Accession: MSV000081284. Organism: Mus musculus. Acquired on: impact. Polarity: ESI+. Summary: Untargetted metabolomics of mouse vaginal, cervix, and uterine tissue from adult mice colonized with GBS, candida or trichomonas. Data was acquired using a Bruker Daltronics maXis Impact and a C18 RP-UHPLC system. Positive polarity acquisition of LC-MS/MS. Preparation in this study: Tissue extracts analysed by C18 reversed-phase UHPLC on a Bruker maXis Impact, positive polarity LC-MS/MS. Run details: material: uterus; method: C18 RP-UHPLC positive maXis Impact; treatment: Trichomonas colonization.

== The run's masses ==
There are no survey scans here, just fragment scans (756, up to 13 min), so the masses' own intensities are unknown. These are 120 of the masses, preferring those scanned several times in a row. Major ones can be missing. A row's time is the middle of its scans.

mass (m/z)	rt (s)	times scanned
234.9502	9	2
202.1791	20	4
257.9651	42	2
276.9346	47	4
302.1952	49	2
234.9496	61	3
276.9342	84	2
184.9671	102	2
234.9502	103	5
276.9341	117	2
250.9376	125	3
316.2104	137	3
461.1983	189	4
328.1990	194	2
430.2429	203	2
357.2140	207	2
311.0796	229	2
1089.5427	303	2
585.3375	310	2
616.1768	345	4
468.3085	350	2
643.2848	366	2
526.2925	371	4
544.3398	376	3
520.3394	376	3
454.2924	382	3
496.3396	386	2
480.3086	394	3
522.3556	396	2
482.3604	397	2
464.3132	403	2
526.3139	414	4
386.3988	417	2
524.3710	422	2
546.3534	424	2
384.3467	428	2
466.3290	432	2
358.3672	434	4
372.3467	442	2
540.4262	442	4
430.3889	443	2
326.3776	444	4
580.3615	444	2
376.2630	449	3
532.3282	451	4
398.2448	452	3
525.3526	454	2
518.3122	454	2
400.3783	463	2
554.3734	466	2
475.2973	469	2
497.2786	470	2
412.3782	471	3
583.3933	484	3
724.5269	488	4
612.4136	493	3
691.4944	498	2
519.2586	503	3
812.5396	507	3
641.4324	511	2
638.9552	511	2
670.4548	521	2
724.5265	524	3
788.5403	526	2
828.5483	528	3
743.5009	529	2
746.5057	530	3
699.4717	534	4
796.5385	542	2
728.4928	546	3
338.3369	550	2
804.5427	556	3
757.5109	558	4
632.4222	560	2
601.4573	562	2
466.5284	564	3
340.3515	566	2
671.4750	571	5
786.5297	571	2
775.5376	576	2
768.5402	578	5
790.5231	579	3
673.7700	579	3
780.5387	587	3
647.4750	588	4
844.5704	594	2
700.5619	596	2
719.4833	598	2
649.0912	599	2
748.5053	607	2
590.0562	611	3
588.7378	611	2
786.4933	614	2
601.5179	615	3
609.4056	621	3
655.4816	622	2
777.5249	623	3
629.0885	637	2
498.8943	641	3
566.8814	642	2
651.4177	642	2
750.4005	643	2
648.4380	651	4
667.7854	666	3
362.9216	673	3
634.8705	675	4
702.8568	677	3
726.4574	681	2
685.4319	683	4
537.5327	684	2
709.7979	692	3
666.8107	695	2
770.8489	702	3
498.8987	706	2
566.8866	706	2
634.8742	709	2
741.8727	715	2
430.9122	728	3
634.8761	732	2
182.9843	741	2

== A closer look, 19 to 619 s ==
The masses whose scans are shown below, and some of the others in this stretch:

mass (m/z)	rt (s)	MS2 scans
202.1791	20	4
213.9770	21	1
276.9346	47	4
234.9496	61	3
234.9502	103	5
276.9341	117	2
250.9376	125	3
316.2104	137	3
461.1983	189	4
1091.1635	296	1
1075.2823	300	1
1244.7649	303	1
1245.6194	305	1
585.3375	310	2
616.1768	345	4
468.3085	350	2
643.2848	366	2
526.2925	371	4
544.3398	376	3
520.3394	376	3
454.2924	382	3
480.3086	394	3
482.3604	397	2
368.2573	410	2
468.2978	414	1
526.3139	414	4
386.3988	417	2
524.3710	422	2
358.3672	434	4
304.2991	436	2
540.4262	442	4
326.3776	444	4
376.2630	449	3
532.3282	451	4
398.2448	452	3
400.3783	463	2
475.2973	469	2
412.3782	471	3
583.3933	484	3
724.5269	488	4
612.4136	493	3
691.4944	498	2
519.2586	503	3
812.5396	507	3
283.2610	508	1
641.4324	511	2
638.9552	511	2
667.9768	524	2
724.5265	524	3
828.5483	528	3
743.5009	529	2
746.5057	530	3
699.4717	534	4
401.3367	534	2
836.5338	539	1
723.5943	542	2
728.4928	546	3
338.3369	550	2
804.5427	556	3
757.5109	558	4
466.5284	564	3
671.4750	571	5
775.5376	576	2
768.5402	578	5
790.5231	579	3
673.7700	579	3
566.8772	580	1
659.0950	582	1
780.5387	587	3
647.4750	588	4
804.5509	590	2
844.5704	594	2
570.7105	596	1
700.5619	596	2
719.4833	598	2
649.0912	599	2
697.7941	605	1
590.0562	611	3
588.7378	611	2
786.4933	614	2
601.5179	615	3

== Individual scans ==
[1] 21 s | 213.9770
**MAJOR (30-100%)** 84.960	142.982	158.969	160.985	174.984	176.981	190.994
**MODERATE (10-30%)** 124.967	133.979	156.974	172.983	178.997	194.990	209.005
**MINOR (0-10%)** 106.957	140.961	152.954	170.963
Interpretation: Reads as inorganic or metal-containing ion.

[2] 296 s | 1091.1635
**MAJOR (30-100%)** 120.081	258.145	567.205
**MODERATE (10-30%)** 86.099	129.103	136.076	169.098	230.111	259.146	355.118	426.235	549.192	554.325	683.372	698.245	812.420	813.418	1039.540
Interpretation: Low-mass fragments fit 136.076 C8H10NO+, 129.103 C6H13N2O+, 120.081 C8H10N+. No confident formula. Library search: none.

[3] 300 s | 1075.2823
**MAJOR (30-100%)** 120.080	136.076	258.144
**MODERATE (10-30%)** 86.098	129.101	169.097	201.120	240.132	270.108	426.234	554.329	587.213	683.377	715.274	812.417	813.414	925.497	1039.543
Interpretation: Low-mass fragments fit 136.076 C8H10NO+, 120.080 C8H10N+. No confident formula. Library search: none.

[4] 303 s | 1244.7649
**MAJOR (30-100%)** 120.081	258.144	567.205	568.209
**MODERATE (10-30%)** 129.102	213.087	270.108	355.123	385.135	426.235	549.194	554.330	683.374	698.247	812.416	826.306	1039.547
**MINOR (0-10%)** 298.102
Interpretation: Low-mass fragments fit 120.081 C8H10N+. No confident formula. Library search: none.

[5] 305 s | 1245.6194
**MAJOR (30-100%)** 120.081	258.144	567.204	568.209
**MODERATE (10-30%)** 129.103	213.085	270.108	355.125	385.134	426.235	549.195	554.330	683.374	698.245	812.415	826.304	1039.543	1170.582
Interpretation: Low-mass fragments fit 129.103 C6H13N2O+, 120.081 C8H10N+. No confident formula. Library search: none.

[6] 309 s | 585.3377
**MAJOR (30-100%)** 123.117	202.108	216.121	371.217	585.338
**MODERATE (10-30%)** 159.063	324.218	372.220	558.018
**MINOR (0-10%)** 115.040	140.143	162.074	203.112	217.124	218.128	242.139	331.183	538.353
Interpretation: Low-mass fragments fit 123.117 C9H15+, 115.040 C5H7O3+. No confident formula. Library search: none.

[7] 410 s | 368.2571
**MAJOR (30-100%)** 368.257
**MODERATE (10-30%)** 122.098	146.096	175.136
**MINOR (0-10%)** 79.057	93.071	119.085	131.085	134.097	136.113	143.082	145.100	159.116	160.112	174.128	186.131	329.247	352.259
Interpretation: Tentative composition C24H34NO2+.

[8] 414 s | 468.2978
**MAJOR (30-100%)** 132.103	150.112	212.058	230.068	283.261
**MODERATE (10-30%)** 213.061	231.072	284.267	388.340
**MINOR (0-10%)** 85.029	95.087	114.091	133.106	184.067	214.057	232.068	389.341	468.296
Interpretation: Tentative composition C22H46NO7S+. Another ion of the same compound would help confirm this.

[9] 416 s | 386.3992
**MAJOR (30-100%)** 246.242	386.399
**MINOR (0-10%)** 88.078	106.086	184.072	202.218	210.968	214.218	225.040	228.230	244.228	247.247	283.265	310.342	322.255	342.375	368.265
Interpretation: Formula candidates: C24H52NO2+ 0.51. If right, neutral C24H51NO2, [M+H]+. If C24H52NO2+: assigned product ions: 342.375 C22H48NO+, 246.242 C14H32NO2+, 244.228 C14H30NO2+, 106.086 C4H12NO2+. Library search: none.

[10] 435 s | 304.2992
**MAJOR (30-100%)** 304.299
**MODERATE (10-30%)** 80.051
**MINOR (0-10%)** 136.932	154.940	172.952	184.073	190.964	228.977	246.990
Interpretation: Tentative composition C21H38N+.

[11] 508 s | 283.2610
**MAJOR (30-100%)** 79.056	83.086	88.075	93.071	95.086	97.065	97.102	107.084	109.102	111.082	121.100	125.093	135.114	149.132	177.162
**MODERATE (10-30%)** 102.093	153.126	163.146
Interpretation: Low-mass fragments fit 83.086 C6H11+. No confident formula. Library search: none.

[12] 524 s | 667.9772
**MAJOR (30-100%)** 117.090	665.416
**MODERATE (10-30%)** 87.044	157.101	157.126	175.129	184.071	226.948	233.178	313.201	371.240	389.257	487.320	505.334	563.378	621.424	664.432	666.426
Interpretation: Low-mass fragments fit 157.101 C12H13+, 87.044 C4H7O2+. No confident formula. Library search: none.

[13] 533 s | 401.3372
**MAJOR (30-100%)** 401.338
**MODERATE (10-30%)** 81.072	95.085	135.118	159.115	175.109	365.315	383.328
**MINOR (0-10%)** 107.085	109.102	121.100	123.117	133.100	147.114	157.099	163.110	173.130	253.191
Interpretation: Tentative composition C22H45N2O4+. The call may need more than this one scan.
Annotated peaks: m/z 95.085 C7H11+; m/z 107.085 C8H11+; m/z 109.102 C8H13+; m/z 123.117 C9H15+; m/z 135.118 C10H15+; m/z 147.114 C6H15N2O2+; m/z 175.109 C7H15N2O3+; m/z 365.315 C22H41N2O2+ loss of 2 H2O; m/z 383.328 C22H43N2O3+ loss of H2O; m/z 401.338 C22H45N2O4+ (precursor)
Ranked candidates for C22H44N2O4 [M+H]+: CCCCCCCCCCCCCCCC(=O)NCCN(CCO)CC(=O)O (0.29); none of these (0.71)

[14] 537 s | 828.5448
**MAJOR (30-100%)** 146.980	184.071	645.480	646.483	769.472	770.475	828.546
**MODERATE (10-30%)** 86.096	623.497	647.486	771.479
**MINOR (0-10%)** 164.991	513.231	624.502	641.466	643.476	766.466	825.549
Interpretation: Mass differences fit C3H9N to 769.472. Low-mass fragments fit 86.096 C5H12N+. No confident formula. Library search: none.

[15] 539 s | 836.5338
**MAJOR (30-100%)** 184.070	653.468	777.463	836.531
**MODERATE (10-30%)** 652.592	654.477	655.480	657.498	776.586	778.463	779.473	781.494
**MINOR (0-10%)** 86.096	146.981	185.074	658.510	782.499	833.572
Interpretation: Mass differences fit C3H9N to 777.463. Low-mass fragments fit 86.096 C5H12N+. No confident formula. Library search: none.

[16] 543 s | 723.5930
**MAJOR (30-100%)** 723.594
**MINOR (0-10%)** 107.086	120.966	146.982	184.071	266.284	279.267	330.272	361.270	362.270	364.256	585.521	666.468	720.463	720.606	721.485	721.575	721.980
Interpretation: Low-mass fragments fit 107.086 C8H11+. No confident formula. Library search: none.

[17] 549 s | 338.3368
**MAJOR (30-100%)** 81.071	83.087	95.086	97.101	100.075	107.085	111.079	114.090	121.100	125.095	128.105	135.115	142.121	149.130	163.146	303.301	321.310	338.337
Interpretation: Mass differences fit NH3 to 321.310, H2O + NH3 to 303.301. Low-mass fragments fit 107.085 C8H11+, 97.101 C7H13+, 95.086 C7H11+. No confident formula. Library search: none.

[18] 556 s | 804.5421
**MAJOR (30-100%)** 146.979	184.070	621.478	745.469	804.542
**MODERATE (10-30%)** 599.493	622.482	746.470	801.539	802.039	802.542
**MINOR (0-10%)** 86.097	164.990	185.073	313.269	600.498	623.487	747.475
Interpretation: Mass differences fit C3H9N to 745.469. Low-mass fragments fit 86.097 C5H12N+. No confident formula. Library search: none.

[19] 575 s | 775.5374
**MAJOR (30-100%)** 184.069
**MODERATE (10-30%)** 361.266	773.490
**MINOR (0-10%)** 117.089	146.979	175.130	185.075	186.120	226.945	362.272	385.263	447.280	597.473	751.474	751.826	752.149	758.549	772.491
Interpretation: Tentative composition C44H76N2O7P+.

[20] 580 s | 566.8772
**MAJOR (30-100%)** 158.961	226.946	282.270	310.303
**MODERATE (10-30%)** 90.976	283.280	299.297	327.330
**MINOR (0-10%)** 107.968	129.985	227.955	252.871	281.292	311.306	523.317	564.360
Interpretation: Reads as inorganic or metal-containing ion.

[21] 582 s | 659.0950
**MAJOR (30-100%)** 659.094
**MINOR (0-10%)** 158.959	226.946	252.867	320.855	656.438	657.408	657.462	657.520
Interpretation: Reads as inorganic or metal-containing ion.

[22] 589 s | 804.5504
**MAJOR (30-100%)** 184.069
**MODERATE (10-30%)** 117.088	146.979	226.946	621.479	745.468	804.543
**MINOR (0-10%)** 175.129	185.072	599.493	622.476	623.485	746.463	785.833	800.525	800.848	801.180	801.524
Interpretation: Tentative composition C46H79NO8P+. Some main peaks are unassigned, so the spectrum may be mixed.

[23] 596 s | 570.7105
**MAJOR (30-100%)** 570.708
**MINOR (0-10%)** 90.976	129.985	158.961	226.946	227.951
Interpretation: Reads as inorganic or metal-containing ion.

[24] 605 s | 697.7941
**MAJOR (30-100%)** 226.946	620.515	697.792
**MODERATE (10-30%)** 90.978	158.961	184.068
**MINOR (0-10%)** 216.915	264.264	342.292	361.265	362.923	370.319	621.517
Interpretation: Reads as inorganic or metal-containing ion.

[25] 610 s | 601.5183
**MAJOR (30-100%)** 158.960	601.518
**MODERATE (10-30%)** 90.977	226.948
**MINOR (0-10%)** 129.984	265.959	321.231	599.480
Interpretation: Reads as inorganic or metal-containing ion.

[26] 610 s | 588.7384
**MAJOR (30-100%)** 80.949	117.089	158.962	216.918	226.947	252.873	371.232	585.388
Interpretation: Reads as inorganic or metal-containing ion.

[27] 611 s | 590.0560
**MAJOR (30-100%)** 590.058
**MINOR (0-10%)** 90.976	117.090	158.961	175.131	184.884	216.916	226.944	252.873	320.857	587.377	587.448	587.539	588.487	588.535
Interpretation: Reads as inorganic or metal-containing ion.

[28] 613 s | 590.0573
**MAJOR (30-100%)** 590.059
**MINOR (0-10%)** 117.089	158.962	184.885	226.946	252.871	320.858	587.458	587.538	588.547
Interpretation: Reads as inorganic or metal-containing ion.

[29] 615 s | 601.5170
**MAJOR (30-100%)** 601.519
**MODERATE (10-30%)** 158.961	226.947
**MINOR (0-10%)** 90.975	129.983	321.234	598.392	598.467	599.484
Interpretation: Reads as inorganic or metal-containing ion.

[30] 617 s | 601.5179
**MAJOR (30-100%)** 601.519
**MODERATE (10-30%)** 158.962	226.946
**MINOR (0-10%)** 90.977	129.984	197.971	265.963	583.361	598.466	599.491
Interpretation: Reads as inorganic or metal-containing ion.

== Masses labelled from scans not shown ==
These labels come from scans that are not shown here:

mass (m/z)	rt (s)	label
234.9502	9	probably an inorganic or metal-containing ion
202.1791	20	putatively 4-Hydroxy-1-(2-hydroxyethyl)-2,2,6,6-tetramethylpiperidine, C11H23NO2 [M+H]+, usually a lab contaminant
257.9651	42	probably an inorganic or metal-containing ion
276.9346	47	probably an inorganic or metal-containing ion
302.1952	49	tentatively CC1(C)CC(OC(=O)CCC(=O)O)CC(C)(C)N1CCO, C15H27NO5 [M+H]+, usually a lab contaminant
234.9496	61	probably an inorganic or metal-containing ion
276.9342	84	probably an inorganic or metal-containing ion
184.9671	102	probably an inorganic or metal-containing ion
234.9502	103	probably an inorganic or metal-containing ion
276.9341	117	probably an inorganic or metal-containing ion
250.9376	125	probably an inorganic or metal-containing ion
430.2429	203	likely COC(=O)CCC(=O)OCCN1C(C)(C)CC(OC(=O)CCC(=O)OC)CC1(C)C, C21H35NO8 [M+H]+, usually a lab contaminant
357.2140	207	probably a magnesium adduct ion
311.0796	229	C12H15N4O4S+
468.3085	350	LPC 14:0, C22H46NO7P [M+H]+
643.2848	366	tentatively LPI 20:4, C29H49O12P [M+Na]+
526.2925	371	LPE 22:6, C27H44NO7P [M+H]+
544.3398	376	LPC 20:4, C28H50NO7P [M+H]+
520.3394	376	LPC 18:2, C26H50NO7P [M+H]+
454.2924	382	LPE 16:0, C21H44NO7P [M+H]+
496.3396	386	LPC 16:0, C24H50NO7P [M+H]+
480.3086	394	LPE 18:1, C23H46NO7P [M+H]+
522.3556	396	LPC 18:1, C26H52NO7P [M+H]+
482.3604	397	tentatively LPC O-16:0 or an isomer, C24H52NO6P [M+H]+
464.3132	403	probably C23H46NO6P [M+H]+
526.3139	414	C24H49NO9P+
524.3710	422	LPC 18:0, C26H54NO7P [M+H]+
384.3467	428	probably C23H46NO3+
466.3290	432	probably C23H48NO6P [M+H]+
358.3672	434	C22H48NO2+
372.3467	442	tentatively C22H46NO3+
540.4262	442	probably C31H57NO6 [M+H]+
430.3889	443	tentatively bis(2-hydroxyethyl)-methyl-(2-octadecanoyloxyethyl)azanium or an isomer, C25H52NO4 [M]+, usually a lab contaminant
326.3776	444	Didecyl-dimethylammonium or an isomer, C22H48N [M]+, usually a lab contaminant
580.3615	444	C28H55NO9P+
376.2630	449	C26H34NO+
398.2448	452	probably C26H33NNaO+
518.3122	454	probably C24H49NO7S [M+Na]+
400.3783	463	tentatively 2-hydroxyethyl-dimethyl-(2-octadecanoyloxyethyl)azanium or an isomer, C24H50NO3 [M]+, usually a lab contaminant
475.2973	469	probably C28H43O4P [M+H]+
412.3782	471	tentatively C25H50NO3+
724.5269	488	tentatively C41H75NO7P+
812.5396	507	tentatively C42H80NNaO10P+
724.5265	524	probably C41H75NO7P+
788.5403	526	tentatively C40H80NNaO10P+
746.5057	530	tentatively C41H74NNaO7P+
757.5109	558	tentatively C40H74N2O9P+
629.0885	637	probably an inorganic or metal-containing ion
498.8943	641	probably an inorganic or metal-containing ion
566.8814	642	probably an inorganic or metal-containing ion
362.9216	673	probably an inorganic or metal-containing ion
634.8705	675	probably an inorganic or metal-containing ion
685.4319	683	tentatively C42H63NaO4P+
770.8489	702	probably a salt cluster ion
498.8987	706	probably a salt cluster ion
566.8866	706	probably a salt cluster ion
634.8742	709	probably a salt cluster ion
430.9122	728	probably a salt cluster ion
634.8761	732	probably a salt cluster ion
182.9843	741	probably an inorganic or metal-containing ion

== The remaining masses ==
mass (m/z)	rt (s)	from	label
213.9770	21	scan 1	probably an inorganic or metal-containing ion
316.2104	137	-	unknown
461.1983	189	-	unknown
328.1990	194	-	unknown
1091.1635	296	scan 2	unknown
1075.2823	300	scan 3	unknown
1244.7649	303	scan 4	unknown
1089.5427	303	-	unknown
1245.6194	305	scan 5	unknown
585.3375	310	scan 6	unknown
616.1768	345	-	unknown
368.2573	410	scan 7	tentatively C24H34NO2+
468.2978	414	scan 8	tentatively C22H46NO7S+
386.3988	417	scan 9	unknown
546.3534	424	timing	probably [M+Na]+ of the molecule that gives 524.3710 (LPC 18:0)
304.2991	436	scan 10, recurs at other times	tentatively C21H38N+ (perhaps background, or a peak's tail)
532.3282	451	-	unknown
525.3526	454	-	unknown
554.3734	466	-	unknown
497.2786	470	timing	probably [M+Na]+ of the molecule that gives 475.2973 (C28H43O4P)
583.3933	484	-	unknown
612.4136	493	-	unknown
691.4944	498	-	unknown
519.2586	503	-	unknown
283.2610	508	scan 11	unknown
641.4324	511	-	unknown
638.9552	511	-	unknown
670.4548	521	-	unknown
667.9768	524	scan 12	unknown
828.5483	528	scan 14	unknown
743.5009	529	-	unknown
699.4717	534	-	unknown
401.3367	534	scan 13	tentatively C22H45N2O4+
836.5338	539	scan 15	unknown
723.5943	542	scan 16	unknown
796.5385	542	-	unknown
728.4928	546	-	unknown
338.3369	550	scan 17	unknown
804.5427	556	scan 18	unknown
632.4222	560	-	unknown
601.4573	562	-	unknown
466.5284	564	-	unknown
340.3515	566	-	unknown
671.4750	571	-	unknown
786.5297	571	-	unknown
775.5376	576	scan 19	tentatively C44H76N2O7P+
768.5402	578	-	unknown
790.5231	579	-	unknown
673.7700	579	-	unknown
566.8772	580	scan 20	probably an inorganic or metal-containing ion
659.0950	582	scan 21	probably an inorganic or metal-containing ion
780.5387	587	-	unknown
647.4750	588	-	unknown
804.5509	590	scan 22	tentatively C46H79NO8P+ (the spectrum may be mixed)
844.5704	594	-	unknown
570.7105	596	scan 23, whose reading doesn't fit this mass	unknown
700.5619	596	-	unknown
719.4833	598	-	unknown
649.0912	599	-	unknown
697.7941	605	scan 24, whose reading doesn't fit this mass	unknown
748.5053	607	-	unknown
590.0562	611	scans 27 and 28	probably an inorganic or metal-containing ion
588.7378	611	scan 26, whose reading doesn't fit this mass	unknown
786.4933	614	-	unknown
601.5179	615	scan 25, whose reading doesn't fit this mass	unknown
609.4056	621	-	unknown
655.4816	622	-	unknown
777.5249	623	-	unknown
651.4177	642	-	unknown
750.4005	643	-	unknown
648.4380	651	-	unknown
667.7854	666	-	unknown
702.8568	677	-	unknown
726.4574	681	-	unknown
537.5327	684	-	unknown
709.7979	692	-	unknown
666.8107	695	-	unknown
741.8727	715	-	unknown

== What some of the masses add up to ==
- At 422 s, 2 masses probably come from one molecule, LPC 18:0 (C26H54NO7P): 524.3710 [M+H]+ and 546.3534 [M+Na]+.
- At 469 s, 2 masses probably come from one molecule, C28H43O4P: 475.2973 [M+H]+ and 497.2786 [M+Na]+.